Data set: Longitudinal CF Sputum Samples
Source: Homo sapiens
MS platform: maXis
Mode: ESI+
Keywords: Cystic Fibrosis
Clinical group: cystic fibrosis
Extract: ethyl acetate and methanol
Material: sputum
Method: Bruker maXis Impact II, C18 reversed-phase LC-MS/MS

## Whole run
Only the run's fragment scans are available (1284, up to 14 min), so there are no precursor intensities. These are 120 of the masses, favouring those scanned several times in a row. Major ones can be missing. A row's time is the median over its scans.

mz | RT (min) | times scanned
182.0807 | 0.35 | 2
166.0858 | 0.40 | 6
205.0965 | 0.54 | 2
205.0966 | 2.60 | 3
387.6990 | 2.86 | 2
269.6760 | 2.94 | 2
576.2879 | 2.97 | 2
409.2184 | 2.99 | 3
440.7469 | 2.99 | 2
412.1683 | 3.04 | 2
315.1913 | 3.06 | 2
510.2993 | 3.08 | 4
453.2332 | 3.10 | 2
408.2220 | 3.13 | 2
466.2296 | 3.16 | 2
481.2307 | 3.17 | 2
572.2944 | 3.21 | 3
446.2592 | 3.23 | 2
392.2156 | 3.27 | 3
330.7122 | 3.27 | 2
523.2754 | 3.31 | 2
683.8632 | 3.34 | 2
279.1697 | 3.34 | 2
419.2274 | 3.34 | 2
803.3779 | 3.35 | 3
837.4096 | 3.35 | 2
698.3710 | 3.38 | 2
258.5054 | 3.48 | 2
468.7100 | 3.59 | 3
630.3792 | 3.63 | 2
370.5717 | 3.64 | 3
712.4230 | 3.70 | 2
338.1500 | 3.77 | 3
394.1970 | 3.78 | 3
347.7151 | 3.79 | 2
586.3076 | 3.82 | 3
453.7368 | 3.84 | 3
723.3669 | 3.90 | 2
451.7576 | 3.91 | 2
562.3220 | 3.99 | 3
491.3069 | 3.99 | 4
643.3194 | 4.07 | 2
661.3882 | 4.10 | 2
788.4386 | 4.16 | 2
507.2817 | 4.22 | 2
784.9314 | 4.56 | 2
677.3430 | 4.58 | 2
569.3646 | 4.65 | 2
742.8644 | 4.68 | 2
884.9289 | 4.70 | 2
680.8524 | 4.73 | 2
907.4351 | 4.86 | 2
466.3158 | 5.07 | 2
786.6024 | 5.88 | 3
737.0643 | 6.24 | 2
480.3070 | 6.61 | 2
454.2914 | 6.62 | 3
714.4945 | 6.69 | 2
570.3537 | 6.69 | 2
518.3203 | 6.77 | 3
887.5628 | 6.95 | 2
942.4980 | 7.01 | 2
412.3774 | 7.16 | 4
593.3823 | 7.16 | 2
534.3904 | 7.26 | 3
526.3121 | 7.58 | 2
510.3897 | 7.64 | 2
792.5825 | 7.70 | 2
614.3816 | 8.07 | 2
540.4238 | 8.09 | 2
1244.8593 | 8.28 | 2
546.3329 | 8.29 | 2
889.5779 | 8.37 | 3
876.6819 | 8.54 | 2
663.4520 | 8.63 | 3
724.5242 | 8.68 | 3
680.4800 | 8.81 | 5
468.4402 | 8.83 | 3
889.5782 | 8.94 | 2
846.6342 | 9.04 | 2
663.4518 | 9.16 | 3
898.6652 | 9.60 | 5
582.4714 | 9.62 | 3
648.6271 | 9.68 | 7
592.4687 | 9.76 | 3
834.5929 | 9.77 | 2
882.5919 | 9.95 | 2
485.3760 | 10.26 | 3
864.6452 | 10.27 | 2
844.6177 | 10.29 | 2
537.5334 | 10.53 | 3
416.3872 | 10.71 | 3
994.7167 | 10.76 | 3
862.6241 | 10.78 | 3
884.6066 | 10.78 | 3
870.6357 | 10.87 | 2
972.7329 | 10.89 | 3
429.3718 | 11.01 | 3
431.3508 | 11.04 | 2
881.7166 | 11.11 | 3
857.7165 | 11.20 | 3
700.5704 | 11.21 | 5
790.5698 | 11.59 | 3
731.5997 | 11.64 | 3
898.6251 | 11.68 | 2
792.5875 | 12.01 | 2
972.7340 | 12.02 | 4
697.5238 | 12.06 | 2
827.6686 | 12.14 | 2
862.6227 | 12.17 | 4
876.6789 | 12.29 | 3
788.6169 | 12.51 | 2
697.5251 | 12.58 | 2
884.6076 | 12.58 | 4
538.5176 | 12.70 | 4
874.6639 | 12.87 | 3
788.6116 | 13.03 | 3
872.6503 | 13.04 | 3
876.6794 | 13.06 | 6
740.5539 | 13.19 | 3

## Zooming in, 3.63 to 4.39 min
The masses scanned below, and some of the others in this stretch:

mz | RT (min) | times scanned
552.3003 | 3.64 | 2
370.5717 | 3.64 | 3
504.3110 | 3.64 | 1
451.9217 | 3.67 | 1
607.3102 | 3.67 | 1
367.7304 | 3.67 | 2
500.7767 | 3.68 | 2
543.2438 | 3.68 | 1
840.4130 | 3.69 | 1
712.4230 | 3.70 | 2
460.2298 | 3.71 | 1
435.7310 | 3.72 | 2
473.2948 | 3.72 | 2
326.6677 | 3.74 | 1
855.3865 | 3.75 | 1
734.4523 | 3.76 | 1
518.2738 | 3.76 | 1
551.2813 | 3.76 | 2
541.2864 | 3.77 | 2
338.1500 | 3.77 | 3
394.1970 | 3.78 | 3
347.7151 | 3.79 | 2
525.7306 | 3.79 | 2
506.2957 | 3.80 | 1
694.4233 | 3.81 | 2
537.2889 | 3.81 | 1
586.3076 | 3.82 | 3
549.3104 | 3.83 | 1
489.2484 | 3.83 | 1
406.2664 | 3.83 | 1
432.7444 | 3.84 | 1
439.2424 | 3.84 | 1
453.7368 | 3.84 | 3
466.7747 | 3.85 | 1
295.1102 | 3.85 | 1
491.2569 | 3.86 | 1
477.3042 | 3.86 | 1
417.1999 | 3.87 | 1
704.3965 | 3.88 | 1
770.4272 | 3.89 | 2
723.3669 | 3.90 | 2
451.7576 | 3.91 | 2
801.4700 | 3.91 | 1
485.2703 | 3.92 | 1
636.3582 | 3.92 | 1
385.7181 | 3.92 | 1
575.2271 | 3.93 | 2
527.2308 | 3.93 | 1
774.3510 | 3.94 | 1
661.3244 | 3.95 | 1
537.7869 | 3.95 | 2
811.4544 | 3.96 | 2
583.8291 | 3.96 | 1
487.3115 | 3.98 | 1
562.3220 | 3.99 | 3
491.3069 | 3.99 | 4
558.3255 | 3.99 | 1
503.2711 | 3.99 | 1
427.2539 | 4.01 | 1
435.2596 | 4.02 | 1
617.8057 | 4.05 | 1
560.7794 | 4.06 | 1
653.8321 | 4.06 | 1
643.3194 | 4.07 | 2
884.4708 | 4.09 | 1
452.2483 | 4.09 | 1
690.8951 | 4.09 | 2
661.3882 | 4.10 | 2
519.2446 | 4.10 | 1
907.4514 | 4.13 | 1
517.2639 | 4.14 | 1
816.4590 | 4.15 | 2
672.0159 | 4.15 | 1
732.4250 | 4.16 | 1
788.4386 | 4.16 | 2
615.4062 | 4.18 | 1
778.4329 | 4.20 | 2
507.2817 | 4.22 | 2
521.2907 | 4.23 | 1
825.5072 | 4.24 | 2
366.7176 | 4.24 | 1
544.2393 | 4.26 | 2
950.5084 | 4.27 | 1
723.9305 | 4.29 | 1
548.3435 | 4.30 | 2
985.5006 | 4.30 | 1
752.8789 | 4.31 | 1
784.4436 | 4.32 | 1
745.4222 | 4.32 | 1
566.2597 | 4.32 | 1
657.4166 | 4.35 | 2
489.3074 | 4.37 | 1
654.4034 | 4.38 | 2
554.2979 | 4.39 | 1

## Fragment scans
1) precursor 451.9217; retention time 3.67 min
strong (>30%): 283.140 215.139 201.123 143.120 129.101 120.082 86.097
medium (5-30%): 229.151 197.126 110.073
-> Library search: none. Formula: undetermined. Small ions: 86.097 C5H12N+. Commonly read as 86.097 (leucine or isoleucine immonium), though other structures fit.

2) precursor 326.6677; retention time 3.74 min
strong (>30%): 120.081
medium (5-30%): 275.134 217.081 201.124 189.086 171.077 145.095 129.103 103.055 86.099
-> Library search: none. Formula: undetermined. Small ions: 120.081 C8H10N+. Commonly read as 120.081 (phenylalanine immonium), though other structures fit.

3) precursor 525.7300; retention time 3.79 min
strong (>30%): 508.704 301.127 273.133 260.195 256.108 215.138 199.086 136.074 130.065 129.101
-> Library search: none. Formula: undetermined. Precursor loses NH3 to 508.704. Small ions: 130.065 C9H8N+. Commonly read as 130.065 (indole methylene), though other structures fit.

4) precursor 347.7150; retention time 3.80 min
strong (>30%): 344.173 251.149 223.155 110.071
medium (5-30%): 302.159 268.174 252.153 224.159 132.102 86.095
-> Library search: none. Formula: undetermined. Small ions: 132.102 C6H14NO2+, 110.071 C5H8N3+. Commonly read as 110.071 (histidine immonium), though other structures fit.

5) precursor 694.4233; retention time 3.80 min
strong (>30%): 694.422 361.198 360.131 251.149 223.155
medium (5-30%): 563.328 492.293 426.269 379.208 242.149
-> Ion C32H56N9O8+, likely [M+H]+ of C32H55N9O8; structure open.
Fragment ions:
- 223.155 C11H19N4O+
- 242.149 C11H20N3O3+
- 360.131 C17H14N9O+
- 361.198 C17H25N6O3+
- 379.208 C17H27N6O4+
- 563.328 C26H43N8O6+
- 694.422 C32H56N9O8+ precursor

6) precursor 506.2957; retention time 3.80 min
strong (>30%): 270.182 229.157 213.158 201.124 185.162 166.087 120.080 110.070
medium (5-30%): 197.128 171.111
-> Ion C25H40N5O6+, likely [M+H]+ of C25H39N5O6; structure open. Likely class: Polypeptides. A better scan would help confirm this.
Fragment ions:
- 110.070 C5H8N3+
- 120.080 C8H10N+
- 197.128 C10H17N2O2+
- 213.158 C11H21N2O2+
- 229.157 C14H19N3+•

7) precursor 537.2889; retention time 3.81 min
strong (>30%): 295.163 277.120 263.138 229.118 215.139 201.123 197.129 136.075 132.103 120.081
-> Best ion formula, uncertain: C26H41N4O8+. A better scan would help confirm this.
Fragment ions:
- 120.081 C8H10N+
- 136.075 C8H10NO+
- 197.129 C10H17N2O2+
- 201.123 C9H17N2O3+
- 215.139 C10H19N2O3+
- 229.118 C10H17N2O4+
- 263.138 C14H19N2O3+
- 277.120 C17H15N3O+•
- 295.163 C15H23N2O4+

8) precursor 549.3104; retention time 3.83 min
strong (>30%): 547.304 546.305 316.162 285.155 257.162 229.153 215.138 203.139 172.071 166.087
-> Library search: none. Formula: undetermined. Small ions: 172.071 C6H10N3O3+.

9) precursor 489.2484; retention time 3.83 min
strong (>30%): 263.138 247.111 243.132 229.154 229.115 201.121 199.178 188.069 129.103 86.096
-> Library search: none. Formula: undetermined. Small ions: 86.096 C5H12N+. Commonly read as 86.096 (leucine or isoleucine immonium), though other structures fit.

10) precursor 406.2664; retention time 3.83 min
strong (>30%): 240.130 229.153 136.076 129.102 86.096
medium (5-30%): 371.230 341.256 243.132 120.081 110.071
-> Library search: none. Formula: undetermined. Precursor loses H2O + NH3 to 371.230. Small ions: 136.076 C8H10NO+, 129.102 C6H13N2O+, 110.071 C5H8N3+, 86.096 C5H12N+. Commonly read as 136.076 (tyrosine immonium), 110.071 (histidine immonium), 86.096 (leucine or isoleucine immonium), though other structures fit.

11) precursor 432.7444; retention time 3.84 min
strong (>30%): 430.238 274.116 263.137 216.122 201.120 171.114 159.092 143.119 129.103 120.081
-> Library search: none. Formula: undetermined. Small ions: 120.081 C8H10N+. Commonly read as 120.081 (phenylalanine immonium), though other structures fit.

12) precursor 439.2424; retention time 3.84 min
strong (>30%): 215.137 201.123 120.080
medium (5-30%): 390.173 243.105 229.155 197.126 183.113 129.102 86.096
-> Best ion formula, uncertain: C22H35N2O7+. A better scan would help confirm this.
Fragment ions:
- 86.096 C5H12N+
- 120.080 C8H10N+
- 129.102 C6H13N2O+
- 183.113 C9H15N2O2+
- 201.123 C9H17N2O3+
- 229.155 C11H21N2O3+

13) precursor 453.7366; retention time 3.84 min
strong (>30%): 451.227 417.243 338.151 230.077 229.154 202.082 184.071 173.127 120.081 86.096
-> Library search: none. Formula: undetermined. Small ions: 120.081 C8H10N+, 86.096 C5H12N+. Commonly read as 120.081 (phenylalanine immonium), though other structures fit.

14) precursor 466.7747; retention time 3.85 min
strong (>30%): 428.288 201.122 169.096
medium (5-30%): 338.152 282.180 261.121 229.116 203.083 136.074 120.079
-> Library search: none. Formula: undetermined.

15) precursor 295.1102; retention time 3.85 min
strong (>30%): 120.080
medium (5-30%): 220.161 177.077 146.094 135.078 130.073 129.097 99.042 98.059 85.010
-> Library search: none. Formula candidates: C14H19N2O3S+ 0.12. Small ions: 120.080 C8H10N+. Commonly read as 120.080 (phenylalanine immonium), though other structures fit.

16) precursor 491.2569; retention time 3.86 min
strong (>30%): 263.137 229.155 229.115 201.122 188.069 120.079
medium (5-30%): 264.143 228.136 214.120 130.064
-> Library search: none. Formula: undetermined.

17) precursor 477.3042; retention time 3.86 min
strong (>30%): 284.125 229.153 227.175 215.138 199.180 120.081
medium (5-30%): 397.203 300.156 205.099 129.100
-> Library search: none. Formula: undetermined. Small ions: 120.081 C8H10N+. Commonly read as 120.081 (phenylalanine immonium), though other structures fit.

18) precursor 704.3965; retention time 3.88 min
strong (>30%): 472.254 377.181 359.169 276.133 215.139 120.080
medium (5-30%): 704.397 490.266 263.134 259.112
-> Best ion formula, uncertain: C34H54N7O9+.
Fragment ions:
- 120.080 C8H10N+
- 215.139 C10H19N2O3+
- 259.112 C19H15O+
- 263.134 C9H19N4O5+
- 276.133 C14H18N3O3+
- 490.266 C24H36N5O6+
- 704.397 C34H54N7O9+ precursor

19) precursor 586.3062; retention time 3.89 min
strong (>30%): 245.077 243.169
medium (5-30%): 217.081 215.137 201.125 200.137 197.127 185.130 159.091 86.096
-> Best ion formula, uncertain: C26H44N5O10+.
Fragment ions:
- 86.096 C5H12N+
- 159.091 C10H11N2+
- 197.127 C10H17N2O2+
- 201.125 C12H15N3+•
- 217.081 C8H13N2O5+
- 243.169 C12H23N2O3+

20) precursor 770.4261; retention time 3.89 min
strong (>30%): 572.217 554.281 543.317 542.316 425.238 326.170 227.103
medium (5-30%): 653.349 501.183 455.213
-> Ion C35H60N7O12+, likely [M+H]+ of C35H59N7O12; structure open.
Fragment ions:
- 326.170 C15H24N3O5+
- 455.213 C20H31N4O8+
- 554.281 C25H40N5O9+
- 572.217 C23H34N5O12+
- 653.349 C30H49N6O10+

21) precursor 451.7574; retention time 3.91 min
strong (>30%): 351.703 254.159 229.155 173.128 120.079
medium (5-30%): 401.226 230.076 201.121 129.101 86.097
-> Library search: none. Formula: undetermined.

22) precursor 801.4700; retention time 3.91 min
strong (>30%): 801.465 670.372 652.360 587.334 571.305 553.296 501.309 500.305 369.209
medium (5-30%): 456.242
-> Best ion formula, uncertain: C36H65N8O12+.
Fragment ions:
- 587.334 C21H47N8O11+
- 652.360 C27H52N6O12+•
- 801.465 C36H65N8O12+ precursor

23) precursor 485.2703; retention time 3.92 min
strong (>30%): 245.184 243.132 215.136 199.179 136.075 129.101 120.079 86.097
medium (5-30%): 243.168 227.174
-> Best ion formula, uncertain: C21H37N6O7+. The call may need more than this one scan.
Fragment ions:
- 86.097 C5H12N+
- 129.101 C6H13N2O+
- 136.075 C8H10NO+
- 199.179 C11H23N2O+
- 227.174 C12H23N2O2+
- 243.132 C9H17N5O3+•

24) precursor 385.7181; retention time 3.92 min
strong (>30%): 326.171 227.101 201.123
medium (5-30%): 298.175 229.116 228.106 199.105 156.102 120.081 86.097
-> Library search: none. Formula: undetermined. Small ions: 156.102 C8H14NO2+, 120.081 C8H10N+, 86.097 C5H12N+. Commonly read as 120.081 (phenylalanine immonium), though other structures fit.

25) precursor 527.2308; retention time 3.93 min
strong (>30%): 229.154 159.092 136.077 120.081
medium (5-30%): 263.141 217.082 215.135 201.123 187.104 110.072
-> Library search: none. Formula: undetermined. Small ions: 159.092 C10H11N2+, 120.081 C8H10N+. Commonly read as 159.092 (tryptophan immonium), 120.081 (phenylalanine immonium), though other structures fit.

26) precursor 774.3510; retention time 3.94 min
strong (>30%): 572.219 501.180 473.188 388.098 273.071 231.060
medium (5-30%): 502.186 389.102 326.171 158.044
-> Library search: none. Formula: undetermined. Small ions: 158.044 C6H8NO4+.

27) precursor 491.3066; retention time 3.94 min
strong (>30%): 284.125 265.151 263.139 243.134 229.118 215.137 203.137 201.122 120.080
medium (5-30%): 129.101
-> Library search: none. Formula: undetermined. Small ions: 120.080 C8H10N+. Commonly read as 120.080 (phenylalanine immonium), though other structures fit.

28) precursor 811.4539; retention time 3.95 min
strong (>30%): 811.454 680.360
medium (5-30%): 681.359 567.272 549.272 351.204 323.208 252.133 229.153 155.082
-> Best ion formula, uncertain: C37H63N8O12+.
Fragment ions:
- 323.208 C16H27N4O3+
- 351.204 C18H23N8+
- 549.272 C21H39N7O10+•
- 567.272 C20H39N8O11+
- 811.454 C37H63N8O12+ precursor

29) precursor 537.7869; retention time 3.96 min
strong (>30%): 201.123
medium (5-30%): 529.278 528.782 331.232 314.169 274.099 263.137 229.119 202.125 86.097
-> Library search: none. Formula: undetermined.

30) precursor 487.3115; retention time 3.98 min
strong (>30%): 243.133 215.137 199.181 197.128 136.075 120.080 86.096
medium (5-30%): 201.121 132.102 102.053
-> Ion C23H43N4O7+, likely [M+H]+ of C23H42N4O7; structure open. A better scan would help confirm this.
Fragment ions:
- 86.096 C5H12N+
- 120.080 C8H10N+
- 132.102 C6H14NO2+
- 136.075 C8H10NO+
- 197.128 C10H17N2O2+
- 243.133 C11H19N2O4+

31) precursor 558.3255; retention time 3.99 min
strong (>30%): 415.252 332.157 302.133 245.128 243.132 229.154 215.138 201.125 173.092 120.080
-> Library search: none. Formula: undetermined. Small ions: 173.092 C7H13N2O3+, 120.080 C8H10N+. Commonly read as 120.080 (phenylalanine immonium), though other structures fit.

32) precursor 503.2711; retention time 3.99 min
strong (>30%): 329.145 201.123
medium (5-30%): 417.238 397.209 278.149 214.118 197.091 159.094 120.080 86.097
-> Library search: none. Formula: undetermined.

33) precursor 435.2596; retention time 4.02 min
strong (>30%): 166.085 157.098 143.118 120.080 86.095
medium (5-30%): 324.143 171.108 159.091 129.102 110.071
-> Best ion formula, uncertain: C22H35N4O5+. Likely class: Polypeptides.
Fragment ions:
- 86.095 C5H12N+
- 110.071 C5H8N3+
- 120.080 C8H10N+
- 129.102 C6H13N2O+
- 143.118 C7H15N2O+
- 159.091 C10H11N2+
- 166.085 C9H12NO2+
- 324.143 C14H20N4O5+•

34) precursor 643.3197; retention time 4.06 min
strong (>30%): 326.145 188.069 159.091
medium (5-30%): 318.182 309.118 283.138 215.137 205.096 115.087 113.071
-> Best ion formula, uncertain: C30H43N8O8+.
Fragment ions:
- 113.071 C5H9N2O+
- 115.087 C5H11N2O+
- 159.091 C10H11N2+
- 188.069 C9H8N4O+•
- 205.096 C11H13N2O2+
- 283.138 C11H23O8+
- 309.118 C13H17N4O5+
- 326.145 C13H20N5O5+

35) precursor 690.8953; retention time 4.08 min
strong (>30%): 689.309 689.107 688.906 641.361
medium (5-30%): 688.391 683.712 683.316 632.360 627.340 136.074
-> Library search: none. Formula: undetermined.

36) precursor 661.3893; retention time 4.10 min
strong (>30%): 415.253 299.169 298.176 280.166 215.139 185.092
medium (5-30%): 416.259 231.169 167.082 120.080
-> Ion C33H53N6O8+, likely [M+H]+ of C33H52N6O8; structure open. A better scan would help confirm this.
Fragment ions:
- 120.080 C8H10N+
- 167.082 C8H11N2O2+
- 185.092 C8H13N2O3+
- 215.139 C10H19N2O3+
- 231.169 C11H23N2O3+
- 280.166 C16H24O4+•
- 298.176 C14H24N3O4+
- 299.169 C12H27O8+
- 415.253 C19H35N4O6+

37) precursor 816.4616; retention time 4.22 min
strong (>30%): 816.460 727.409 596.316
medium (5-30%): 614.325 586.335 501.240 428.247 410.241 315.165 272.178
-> Best ion formula, uncertain: C39H62N9O10+.
Fragment ions:
- 410.241 C20H28N9O+
- 428.247 C18H38NO10+
- 501.240 C19H33N8O8+
- 614.325 C25H44N9O9+
- 727.409 C36H55N8O8+ (loss of C3H7NO2)
- 816.460 C39H62N9O10+ precursor

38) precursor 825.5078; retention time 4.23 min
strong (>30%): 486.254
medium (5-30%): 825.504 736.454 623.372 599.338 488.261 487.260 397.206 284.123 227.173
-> Best ion formula, uncertain: C39H69N8O11+.
Fragment ions:
- 284.123 C12H18N3O5+
- 486.254 C21H36N5O8+
- 599.338 C27H47N6O9+
- 623.372 C25H51N8O10+
- 825.504 C39H69N8O11+ precursor

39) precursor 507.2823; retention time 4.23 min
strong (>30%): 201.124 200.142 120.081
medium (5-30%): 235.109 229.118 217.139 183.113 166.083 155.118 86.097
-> Ion C25H39N4O7+, likely [M+H]+ of C25H38N4O7; structure open. A better scan would help confirm this.
Fragment ions:
- 120.081 C8H10N+
- 155.118 C8H15N2O+
- 183.113 C9H15N2O2+
- 229.118 C10H17N2O4+
- 235.109 C15H13N3+•

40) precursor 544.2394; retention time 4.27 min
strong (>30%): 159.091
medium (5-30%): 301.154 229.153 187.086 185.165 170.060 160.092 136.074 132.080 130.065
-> Ion C26H34N5O8+, likely [M+H]+ of C26H33N5O8; structure open. A better scan would help confirm this.
Fragment ions:
- 130.065 C9H8N+
- 132.080 C9H10N+
- 136.074 C8H10NO+
- 159.091 C10H11N2+
- 170.060 C11H8NO+
- 185.165 C10H21N2O+
- 187.086 C11H11N2O+
- 229.153 C11H21N2O3+
- 301.154 C17H21N2O3+

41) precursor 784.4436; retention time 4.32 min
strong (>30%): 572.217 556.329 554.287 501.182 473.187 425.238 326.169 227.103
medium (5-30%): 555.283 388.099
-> Best ion formula, uncertain: C36H62N7O12+.
Fragment ions:
- 473.187 C19H29N4O10+
- 501.182 C20H29N4O11+
- 554.287 C21H42N6O11+•
- 555.283 C20H41N7O11+•
- 572.217 C23H34N5O12+

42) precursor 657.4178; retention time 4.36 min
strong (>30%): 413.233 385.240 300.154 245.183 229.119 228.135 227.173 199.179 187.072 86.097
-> Ion C31H57N6O9+, likely [M+H]+ of C31H56N6O9; structure open.
Fragment ions:
- 86.097 C5H12N+
- 229.119 C11H13N6+
- 385.240 C13H33N6O7+
- 413.233 C14H33N6O8+

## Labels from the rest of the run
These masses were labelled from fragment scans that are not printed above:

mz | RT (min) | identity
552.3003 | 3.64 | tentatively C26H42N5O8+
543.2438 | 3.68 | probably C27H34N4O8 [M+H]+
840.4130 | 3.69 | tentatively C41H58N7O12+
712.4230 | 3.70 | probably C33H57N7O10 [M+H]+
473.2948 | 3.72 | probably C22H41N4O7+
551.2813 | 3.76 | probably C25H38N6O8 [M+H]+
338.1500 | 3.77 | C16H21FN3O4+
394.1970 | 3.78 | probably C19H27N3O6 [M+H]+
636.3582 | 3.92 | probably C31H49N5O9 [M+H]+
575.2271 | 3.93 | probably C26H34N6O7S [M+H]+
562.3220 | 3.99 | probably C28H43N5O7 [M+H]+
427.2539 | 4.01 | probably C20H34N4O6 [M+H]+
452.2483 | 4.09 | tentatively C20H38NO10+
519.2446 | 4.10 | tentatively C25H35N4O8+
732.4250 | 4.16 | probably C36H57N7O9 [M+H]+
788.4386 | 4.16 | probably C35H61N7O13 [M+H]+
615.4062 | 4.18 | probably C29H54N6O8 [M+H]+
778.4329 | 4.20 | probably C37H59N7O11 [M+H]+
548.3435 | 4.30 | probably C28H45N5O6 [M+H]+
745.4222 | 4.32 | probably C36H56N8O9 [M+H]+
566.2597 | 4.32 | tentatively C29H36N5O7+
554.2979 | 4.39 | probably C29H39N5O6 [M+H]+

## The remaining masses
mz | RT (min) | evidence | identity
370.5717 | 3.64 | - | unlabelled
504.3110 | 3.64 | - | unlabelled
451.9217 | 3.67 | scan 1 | unlabelled
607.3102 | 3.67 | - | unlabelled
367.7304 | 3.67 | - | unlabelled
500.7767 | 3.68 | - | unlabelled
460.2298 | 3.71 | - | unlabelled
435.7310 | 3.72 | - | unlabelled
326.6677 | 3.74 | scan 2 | unlabelled
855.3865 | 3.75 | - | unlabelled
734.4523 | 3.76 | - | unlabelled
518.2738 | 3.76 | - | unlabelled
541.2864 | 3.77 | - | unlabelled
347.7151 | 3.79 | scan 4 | unlabelled
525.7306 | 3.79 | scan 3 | unlabelled
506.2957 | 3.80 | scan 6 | probably C25H39N5O6 [M+H]+
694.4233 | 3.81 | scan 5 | probably C32H55N9O8 [M+H]+
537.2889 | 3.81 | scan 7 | tentatively C26H41N4O8+
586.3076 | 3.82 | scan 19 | tentatively C26H44N5O10+
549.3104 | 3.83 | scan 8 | unlabelled
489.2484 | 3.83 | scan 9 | unlabelled
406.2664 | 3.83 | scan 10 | unlabelled
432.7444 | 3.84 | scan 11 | unlabelled
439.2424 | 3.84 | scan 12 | tentatively C22H35N2O7+
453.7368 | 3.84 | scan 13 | unlabelled
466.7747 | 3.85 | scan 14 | unlabelled
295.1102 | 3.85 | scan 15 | unlabelled
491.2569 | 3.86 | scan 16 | unlabelled
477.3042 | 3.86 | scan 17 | unlabelled
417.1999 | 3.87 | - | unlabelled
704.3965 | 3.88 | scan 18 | tentatively C34H54N7O9+
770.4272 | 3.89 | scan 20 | probably C35H59N7O12 [M+H]+
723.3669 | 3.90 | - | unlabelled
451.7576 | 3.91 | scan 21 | unlabelled
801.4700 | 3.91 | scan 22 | tentatively C36H65N8O12+
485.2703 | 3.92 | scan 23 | tentatively C21H37N6O7+
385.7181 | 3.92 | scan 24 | unlabelled
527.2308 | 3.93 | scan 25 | unlabelled
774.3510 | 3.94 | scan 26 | unlabelled
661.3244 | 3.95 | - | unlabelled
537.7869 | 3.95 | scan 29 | unlabelled
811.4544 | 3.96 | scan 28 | tentatively C37H63N8O12+
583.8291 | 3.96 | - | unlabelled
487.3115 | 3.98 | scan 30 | probably C23H42N4O7 [M+H]+
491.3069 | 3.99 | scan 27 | unlabelled
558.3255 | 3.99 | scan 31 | unlabelled
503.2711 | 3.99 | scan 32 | unlabelled
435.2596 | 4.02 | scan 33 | tentatively C22H35N4O5+
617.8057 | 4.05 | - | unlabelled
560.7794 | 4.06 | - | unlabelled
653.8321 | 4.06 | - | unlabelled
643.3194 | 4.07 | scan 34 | tentatively C30H43N8O8+
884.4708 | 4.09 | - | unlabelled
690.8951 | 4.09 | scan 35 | unlabelled
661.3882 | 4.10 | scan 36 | probably C33H52N6O8 [M+H]+
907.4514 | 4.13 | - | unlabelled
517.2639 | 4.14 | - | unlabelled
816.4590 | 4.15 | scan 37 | tentatively C39H62N9O10+
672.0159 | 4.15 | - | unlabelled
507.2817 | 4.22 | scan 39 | probably C25H38N4O7 [M+H]+
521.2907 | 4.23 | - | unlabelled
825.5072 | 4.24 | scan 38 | tentatively C39H69N8O11+
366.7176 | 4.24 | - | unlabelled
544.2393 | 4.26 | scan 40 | probably C26H33N5O8 [M+H]+
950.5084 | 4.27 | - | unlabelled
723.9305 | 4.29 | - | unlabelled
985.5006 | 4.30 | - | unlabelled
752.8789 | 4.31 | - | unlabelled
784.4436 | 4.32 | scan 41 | tentatively C36H62N7O12+
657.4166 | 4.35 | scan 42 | probably C31H56N6O9 [M+H]+
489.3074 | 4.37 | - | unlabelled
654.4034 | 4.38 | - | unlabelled